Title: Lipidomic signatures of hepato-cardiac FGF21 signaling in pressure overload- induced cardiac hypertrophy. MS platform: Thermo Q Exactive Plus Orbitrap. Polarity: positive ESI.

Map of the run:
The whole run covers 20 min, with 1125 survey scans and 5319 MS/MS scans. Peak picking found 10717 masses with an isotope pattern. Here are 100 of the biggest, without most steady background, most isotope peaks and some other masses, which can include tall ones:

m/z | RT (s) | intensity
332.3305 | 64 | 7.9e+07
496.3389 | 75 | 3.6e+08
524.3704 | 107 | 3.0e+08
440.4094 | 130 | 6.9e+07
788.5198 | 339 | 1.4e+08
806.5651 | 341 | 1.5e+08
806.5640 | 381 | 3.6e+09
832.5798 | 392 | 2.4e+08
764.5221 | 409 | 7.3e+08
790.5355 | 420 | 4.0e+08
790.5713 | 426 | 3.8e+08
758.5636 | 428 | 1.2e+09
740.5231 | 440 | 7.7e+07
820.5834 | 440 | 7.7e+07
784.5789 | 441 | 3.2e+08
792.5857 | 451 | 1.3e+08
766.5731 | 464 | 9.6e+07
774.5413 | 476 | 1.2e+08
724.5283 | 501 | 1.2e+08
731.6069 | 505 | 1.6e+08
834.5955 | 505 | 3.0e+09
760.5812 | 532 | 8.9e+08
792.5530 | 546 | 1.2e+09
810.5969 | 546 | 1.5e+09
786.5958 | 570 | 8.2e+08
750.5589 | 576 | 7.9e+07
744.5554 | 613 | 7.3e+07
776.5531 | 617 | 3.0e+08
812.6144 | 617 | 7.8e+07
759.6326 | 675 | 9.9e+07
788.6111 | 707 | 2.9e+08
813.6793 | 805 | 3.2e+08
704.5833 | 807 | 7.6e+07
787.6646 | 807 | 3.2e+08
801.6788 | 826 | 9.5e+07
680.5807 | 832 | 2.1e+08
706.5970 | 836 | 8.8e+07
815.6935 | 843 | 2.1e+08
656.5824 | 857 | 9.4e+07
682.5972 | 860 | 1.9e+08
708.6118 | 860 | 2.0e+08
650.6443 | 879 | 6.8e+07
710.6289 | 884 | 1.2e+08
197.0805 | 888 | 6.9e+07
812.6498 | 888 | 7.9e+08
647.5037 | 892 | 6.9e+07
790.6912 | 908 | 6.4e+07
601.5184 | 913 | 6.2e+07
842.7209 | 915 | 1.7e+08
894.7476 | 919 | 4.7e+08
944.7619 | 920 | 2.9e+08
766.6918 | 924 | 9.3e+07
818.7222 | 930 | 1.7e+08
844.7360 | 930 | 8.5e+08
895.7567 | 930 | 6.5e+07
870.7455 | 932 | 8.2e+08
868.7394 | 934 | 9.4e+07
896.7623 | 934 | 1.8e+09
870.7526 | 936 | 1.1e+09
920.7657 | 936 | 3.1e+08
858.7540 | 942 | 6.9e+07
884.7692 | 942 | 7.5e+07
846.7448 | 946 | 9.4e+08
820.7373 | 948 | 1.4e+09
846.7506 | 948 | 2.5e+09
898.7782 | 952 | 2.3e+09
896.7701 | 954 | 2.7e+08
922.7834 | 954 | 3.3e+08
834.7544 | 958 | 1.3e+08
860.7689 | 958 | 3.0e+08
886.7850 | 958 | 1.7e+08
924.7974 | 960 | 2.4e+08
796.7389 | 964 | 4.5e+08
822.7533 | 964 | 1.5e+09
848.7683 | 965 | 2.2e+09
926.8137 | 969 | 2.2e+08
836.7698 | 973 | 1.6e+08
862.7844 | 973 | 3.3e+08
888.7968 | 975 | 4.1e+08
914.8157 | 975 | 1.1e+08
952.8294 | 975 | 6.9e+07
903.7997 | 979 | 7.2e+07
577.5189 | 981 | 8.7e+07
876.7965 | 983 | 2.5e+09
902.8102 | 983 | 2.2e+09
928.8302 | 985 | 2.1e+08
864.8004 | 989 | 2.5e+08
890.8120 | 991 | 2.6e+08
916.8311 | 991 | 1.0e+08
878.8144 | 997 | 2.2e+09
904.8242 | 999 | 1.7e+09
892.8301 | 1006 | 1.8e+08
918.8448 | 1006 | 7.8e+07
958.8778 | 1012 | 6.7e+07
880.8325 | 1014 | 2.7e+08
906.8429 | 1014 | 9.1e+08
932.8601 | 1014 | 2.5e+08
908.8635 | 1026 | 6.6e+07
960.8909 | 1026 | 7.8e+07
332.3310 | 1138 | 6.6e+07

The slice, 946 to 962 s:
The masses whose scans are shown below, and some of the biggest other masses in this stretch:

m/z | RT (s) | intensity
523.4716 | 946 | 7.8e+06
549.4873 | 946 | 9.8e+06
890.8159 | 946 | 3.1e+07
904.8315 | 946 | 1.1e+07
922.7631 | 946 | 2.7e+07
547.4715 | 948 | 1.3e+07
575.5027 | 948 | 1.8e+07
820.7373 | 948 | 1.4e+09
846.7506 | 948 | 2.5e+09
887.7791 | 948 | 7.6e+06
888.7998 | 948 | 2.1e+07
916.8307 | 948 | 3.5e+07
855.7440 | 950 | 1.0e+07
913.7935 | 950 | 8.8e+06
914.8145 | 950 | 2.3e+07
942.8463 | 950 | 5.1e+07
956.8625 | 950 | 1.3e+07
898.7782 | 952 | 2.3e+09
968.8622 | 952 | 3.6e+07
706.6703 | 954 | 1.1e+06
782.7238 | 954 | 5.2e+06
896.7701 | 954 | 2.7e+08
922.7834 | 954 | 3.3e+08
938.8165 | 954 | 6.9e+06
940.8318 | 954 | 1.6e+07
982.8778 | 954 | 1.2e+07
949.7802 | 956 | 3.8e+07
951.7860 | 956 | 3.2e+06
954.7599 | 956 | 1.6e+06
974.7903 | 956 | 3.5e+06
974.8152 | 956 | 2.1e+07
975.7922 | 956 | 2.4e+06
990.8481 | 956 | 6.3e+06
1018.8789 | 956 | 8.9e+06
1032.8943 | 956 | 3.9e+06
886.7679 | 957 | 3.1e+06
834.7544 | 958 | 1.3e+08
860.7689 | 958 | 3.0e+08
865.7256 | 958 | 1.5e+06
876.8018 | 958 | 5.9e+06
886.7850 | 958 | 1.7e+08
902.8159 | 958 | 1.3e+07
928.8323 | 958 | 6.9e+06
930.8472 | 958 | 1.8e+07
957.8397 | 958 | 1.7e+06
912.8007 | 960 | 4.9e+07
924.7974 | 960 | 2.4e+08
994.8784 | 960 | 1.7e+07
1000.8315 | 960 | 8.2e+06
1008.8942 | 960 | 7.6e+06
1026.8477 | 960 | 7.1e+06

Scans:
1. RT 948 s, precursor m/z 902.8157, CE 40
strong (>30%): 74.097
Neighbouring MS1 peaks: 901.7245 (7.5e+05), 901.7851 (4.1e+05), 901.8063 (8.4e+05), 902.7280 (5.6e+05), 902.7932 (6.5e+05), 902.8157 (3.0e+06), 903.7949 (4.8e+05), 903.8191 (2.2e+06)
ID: Composition C57H108NO6+; not identified further. Estimated probability 0.98. Class: Glycerolipids.

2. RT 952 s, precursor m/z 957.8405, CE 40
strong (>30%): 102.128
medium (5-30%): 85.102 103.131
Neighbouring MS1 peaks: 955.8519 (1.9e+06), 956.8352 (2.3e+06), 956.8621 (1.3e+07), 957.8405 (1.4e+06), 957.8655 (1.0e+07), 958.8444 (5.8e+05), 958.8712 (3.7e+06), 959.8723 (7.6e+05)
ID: Small ions: 102.128 C6H16N+, 85.102 C6H13+. The spectrum may be mixed.

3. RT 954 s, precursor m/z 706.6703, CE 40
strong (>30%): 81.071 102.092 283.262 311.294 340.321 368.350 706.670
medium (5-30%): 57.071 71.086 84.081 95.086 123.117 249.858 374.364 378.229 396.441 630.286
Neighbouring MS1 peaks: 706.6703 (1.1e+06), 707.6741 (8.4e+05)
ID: Small ions: 123.117 C9H15+, 95.086 C7H11+, 84.081 C5H10N+, 81.071 C6H9+, 71.086 C5H11+, 57.071 C4H9+. Commonly read as 84.081 (lysine or pipecolate immonium), though other structures fit.

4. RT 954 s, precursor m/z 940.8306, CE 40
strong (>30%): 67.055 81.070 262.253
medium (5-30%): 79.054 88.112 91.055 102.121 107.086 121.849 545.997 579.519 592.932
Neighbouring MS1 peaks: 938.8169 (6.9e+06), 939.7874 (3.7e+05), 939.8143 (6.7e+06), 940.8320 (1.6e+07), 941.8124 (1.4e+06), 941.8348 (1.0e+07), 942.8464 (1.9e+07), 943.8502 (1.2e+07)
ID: Composition C60H110NO6+; not identified further. Estimated probability 1.00.
Peak assignments: 67.055: C5H7+; 79.054: C6H7+; 81.070: C6H9+; 91.055: C7H7+; 107.086: C8H11+; 262.253: C18H32N+; 579.519: C40H67O2+

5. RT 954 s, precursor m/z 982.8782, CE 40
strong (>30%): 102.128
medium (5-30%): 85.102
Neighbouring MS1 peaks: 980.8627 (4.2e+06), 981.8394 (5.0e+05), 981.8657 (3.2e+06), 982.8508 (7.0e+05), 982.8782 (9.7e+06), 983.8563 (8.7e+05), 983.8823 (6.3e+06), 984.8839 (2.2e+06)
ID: Best ion formula, uncertain: C63H116NO6+. Estimated probability 0.77. Class: Glycerolipids.
Peak assignments: 85.102: C6H13+

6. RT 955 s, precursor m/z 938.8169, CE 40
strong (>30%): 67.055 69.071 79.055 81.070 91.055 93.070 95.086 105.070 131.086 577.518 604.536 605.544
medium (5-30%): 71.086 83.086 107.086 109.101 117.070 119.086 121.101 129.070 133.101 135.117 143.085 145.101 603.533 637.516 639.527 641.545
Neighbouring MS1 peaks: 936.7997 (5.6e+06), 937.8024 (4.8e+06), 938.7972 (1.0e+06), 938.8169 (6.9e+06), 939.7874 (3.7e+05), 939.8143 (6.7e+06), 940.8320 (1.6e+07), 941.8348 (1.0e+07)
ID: Composition C60H108NO6+; not identified further. Estimated probability 0.97.
Peak assignments: 67.055: C5H7+; 69.071: C5H9+; 71.086: C5H11+; 79.055: C6H7+; 81.070: C6H9+; 83.086: C6H11+; 91.055: C7H7+; 93.070: C7H9+; 95.086: C7H11+; 105.070: C8H9+; 107.086: C8H11+; 109.101: C8H13+; 117.070: C9H9+; 119.086: C9H11+; 121.101: C9H13+; 129.070: C10H9+; 131.086: C10H11+; 133.101: C10H13+; 135.117: C10H15+; 143.085: C11H11+; 145.101: C11H13+; 577.518: C37H69O4+; 603.533: C39H71O4+; 605.544: C38H71NO4+•; 639.527: C41H69NO4+•

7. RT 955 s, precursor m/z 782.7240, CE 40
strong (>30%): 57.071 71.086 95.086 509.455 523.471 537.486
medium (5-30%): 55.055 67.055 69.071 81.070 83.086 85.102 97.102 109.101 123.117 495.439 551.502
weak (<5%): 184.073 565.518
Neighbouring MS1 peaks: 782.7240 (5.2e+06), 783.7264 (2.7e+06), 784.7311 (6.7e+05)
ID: Level 3: TG 45:0 | C48H92O6 | [M+NH4]+.
Peak assignments: 55.055: C4H7+; 57.071: C4H9+; 67.055: C5H7+; 69.071: C5H9+; 71.086: C5H11+; 81.070: C6H9+; 83.086: C6H11+; 85.102: C6H13+; 95.086: C7H11+; 97.102: C7H13+; 109.101: C8H13+; 123.117: C9H15+; 523.471: C33H63O4+; 537.486: C34H65O4+; 551.502: C35H67O4+; 565.518: C36H69O4+

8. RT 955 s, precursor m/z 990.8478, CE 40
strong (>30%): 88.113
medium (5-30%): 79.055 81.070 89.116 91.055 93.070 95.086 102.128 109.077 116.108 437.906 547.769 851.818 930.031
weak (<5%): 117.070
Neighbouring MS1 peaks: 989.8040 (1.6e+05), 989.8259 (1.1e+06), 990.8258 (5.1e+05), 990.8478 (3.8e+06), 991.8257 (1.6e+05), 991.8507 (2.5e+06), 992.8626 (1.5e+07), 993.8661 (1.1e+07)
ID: Best ion formula, uncertain: C64H112NO6+. Estimated probability 0.75.
Peak assignments: 79.055: C6H7+; 81.070: C6H9+; 91.055: C7H7+; 93.070: C7H9+; 95.086: C7H11+; 117.070: C9H9+

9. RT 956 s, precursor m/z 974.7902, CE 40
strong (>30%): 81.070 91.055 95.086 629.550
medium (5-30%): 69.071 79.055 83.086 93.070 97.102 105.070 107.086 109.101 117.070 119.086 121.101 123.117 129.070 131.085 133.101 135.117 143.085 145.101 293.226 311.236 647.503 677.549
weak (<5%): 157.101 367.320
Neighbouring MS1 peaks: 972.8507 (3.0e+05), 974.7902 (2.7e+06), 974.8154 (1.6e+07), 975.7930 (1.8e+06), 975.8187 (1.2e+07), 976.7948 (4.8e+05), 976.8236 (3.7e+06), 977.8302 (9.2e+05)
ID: Small ions: 145.101 C11H13+, 143.085 C11H11+, 135.117 C10H15+, 133.101 C10H13+, 131.085 C10H11+, 129.070 C10H9+, 123.117 C9H15+, 121.101 C9H13+, 119.086 C9H11+, 117.070 C9H9+, 109.101 C8H13+, 107.086 C8H11+, 105.070 C8H9+, 97.102 C7H13+, 95.086 C7H11+, 93.070 C7H9+, 91.055 C7H7+, 83.086 C6H11+, 81.070 C6H9+, 79.055 C6H7+, 69.071 C5H9+. Commonly read as 91.055 (benzyl or tropylium), though other structures fit. The spectrum may be mixed.

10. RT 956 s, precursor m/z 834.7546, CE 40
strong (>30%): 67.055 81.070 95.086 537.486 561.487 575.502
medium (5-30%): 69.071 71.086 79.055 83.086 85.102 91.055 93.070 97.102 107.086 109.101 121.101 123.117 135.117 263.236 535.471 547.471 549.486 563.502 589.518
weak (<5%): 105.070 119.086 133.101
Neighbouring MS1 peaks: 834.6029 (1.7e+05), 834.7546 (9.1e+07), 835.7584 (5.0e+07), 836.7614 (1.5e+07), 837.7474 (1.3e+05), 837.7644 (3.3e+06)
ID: triacylglycerol; TG 49:2; C52H96O6; [M+NH4]+. Sum composition; the individual chains are not resolved.
Peak assignments: 67.055: C5H7+; 69.071: C5H9+; 71.086: C5H11+; 79.055: C6H7+; 81.070: C6H9+; 83.086: C6H11+; 85.102: C6H13+; 91.055: C7H7+; 93.070: C7H9+; 95.086: C7H11+; 97.102: C7H13+; 105.070: C8H9+; 107.086: C8H11+; 109.101: C8H13+; 121.101: C9H13+; 123.117: C9H15+; 135.117: C10H15+; 263.236: C18H31O+; 535.471: C34H63O4+; 537.486: C34H65O4+; 547.471: C35H63O4+; 549.486: C35H65O4+; 561.487: C36H65O4+; 563.502: C36H67O4+; 575.502: C37H67O4+; 589.518: C38H69O4+

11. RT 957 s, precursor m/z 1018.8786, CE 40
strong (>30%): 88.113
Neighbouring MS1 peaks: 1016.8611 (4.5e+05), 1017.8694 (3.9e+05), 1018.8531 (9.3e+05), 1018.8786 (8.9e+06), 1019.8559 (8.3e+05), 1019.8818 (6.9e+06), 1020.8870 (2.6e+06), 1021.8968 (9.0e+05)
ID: Best ion formula, uncertain: C66H116NO6+. A better scan would help confirm this. Estimated probability 0.82.

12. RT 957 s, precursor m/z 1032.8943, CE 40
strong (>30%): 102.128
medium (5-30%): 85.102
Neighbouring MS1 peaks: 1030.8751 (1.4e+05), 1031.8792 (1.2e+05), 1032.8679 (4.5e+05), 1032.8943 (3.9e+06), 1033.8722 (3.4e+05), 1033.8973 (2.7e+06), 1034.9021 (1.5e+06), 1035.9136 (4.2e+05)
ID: Best ion formula, uncertain: C67H118NO6+. Estimated probability 0.81. Class: Glycerolipids.
Peak assignments: 85.102: C6H13+

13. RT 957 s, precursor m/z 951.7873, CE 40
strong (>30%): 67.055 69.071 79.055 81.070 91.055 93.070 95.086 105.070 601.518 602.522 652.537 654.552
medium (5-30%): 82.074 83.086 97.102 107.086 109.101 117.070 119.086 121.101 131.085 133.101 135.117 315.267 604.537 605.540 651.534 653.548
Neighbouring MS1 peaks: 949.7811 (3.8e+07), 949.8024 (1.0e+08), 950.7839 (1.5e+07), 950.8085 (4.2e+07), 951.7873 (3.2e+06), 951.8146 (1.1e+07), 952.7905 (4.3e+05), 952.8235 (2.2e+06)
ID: Small ions: 135.117 C10H15+, 133.101 C10H13+, 131.085 C10H11+, 121.101 C9H13+, 119.086 C9H11+, 117.070 C9H9+, 109.101 C8H13+, 107.086 C8H11+, 105.070 C8H9+, 97.102 C7H13+, 95.086 C7H11+, 93.070 C7H9+, 91.055 C7H7+, 83.086 C6H11+, 81.070 C6H9+, 79.055 C6H7+, 69.071 C5H9+, 67.055 C5H7+. Commonly read as 91.055 (benzyl or tropylium), though other structures fit. The spectrum may be mixed.

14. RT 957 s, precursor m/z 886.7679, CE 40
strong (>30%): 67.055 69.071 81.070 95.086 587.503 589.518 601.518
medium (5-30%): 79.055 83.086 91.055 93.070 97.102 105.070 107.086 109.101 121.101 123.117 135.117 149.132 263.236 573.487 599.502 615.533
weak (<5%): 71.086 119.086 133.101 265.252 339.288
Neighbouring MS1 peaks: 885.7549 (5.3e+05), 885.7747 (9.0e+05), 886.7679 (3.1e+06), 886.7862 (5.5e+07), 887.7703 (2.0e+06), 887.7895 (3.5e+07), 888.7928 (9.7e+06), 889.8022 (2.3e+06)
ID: Small ions: 149.132 C11H17+, 135.117 C10H15+, 123.117 C9H15+, 121.101 C9H13+, 109.101 C8H13+, 107.086 C8H11+, 105.070 C8H9+, 97.102 C7H13+, 95.086 C7H11+, 93.070 C7H9+, 91.055 C7H7+, 83.086 C6H11+, 81.070 C6H9+, 79.055 C6H7+, 69.071 C5H9+, 67.055 C5H7+. The spectrum may be mixed.

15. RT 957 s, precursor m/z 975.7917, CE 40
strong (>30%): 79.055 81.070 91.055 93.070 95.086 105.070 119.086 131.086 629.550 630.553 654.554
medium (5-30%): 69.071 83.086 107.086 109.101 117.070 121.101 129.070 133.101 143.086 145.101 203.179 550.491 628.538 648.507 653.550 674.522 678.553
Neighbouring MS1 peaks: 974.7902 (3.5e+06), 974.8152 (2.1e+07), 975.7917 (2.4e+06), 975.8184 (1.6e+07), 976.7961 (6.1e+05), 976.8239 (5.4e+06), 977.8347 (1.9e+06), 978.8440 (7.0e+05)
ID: Small ions: 145.101 C11H13+, 143.086 C11H11+, 133.101 C10H13+, 131.086 C10H11+, 129.070 C10H9+, 121.101 C9H13+, 119.086 C9H11+, 117.070 C9H9+, 109.101 C8H13+, 107.086 C8H11+, 105.070 C8H9+, 95.086 C7H11+, 93.070 C7H9+, 91.055 C7H7+, 83.086 C6H11+, 81.070 C6H9+, 79.055 C6H7+, 69.071 C5H9+. Commonly read as 91.055 (benzyl or tropylium), though other structures fit. The spectrum may be mixed.

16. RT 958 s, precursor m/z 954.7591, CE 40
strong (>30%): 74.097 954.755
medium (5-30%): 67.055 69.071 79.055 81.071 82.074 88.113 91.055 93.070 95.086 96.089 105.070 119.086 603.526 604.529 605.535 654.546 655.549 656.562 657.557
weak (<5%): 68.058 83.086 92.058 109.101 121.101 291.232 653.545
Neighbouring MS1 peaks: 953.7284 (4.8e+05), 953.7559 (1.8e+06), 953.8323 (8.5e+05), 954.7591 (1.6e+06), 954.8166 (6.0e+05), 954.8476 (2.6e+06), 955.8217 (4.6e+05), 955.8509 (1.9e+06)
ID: Composition C61H102NaO6+; not identified further. The selected precursor is its M+1 isotope peak. The spectrum may be mixed.

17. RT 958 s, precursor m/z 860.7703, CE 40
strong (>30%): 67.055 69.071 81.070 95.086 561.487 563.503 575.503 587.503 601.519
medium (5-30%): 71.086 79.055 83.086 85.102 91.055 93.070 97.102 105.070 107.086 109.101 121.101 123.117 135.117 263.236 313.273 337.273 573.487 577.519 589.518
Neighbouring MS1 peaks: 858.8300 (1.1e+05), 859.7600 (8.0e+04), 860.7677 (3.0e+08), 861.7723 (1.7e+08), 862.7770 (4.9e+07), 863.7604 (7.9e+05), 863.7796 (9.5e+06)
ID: Lipid: TG 51:3 (C54H98O6, [M+NH4]+).
Peak assignments: 67.055: C5H7+; 69.071: C5H9+; 71.086: C5H11+; 79.055: C6H7+; 81.070: C6H9+; 83.086: C6H11+; 85.102: C6H13+; 91.055: C7H7+; 93.070: C7H9+; 95.086: C7H11+; 97.102: C7H13+; 105.070: C8H9+; 107.086: C8H11+; 109.101: C8H13+; 121.101: C9H13+; 123.117: C9H15+; 135.117: C10H15+; 263.236: C18H31O+; 337.273: C21H37O3+; 561.487: C36H65O4+; 563.503: C36H67O4+; 573.487: C37H65O4+; 575.503: C37H67O4+; 577.519: C37H69O4+; 587.503: C38H67O4+; 589.518: C38H69O4+; 601.519: C39H69O4+

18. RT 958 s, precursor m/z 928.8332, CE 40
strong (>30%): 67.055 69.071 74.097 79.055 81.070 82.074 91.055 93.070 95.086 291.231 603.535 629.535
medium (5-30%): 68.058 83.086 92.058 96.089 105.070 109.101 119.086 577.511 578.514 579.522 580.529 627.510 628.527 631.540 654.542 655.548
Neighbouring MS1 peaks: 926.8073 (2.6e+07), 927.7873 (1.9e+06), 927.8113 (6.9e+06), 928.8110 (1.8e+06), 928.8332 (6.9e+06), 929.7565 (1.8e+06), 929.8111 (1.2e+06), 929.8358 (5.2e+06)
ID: Best ion formula, uncertain: C59H110NO6+. Estimated probability 0.77.
Peak assignments: 67.055: C5H7+; 69.071: C5H9+; 79.055: C6H7+; 81.070: C6H9+; 83.086: C6H11+; 91.055: C7H7+; 93.070: C7H9+; 95.086: C7H11+; 105.070: C8H9+; 109.101: C8H13+; 119.086: C9H11+; 291.231: C19H31O2+; 577.511: C36H67NO4+•; 578.514: C36H68NO4+; 580.529: C36H70NO4+; 603.535: C39H71O4+

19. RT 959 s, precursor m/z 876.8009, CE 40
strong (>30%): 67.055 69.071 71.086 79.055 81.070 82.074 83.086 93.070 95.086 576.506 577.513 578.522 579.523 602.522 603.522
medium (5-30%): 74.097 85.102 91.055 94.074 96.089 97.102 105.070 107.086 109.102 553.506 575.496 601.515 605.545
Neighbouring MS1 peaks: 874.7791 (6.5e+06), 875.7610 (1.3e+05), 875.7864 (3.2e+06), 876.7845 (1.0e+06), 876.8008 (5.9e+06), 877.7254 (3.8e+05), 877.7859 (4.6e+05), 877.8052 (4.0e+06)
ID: Best ion formula, uncertain: C55H106NO6+. Estimated probability 0.80.
Peak assignments: 67.055: C5H7+; 69.071: C5H9+; 71.086: C5H11+; 79.055: C6H7+; 81.070: C6H9+; 83.086: C6H11+; 85.102: C6H13+; 91.055: C7H7+; 93.070: C7H9+; 95.086: C7H11+; 97.102: C7H13+; 105.070: C8H9+; 107.086: C8H11+; 109.102: C8H13+; 575.496: C36H65NO4+•; 603.522: C38H69NO4+•

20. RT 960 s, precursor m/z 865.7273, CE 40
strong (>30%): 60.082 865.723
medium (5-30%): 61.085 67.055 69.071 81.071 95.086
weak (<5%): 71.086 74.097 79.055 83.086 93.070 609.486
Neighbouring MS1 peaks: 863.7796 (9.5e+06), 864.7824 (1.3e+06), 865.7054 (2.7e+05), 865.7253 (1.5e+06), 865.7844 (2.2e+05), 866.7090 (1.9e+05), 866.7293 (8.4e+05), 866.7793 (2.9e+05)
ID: Appears at about the same time as scan 17, and together they fit one molecule, C54H98O6, as [M+NH4]+ there and [M+Na]+ here. That would make the ion C54H98NaO6+.

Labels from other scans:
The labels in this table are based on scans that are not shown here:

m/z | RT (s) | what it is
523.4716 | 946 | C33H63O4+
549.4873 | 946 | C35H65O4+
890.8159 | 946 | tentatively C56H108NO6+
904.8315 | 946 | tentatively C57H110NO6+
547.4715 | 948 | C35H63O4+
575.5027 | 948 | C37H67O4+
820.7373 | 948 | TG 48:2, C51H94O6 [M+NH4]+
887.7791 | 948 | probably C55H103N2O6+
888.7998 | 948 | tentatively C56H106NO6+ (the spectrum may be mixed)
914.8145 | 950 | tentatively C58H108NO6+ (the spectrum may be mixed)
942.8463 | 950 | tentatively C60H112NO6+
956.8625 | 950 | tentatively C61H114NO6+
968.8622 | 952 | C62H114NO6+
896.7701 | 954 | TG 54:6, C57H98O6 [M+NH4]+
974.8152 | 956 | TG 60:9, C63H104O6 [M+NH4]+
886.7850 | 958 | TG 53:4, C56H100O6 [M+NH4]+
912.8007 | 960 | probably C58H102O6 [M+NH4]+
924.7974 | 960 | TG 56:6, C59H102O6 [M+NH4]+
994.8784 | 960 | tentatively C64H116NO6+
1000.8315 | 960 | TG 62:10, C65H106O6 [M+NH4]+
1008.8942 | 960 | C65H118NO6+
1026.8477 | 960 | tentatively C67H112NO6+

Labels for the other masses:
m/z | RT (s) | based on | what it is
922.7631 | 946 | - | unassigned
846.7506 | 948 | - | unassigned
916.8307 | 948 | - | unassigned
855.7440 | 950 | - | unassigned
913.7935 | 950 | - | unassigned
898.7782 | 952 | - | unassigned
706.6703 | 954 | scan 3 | unassigned
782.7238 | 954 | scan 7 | TG 45:0, C48H92O6 [M+NH4]+
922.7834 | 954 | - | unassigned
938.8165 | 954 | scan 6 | C60H108NO6+
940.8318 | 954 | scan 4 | C60H110NO6+
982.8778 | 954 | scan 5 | tentatively C63H116NO6+
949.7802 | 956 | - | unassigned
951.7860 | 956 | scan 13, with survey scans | probably an isotope peak of 949.7802
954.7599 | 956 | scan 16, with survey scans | probably an isotope peak of 953.7557
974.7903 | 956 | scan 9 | unassigned
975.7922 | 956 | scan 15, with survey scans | probably an isotope peak of 974.7903
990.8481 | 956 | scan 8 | tentatively C64H112NO6+
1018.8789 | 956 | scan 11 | tentatively C66H116NO6+
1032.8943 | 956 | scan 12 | tentatively C67H118NO6+
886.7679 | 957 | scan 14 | unassigned
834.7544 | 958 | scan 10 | TG 49:2, C52H96O6 [M+NH4]+
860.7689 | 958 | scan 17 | TG 51:3, C54H98O6 [M+NH4]+
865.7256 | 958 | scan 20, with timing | probably [M+Na]+ of the molecule that gives 860.7689 (TG 51:3)
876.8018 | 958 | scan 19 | tentatively C55H106NO6+
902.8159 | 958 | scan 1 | C57H108NO6+
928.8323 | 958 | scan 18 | tentatively C59H110NO6+
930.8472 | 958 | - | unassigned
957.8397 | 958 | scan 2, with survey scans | probably an isotope peak of 956.8360

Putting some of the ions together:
- At 958 s, 2 masses probably come from one molecule, TG 51:3 (C54H98O6): 860.7689 [M+NH4]+ and 865.7256 [M+Na]+.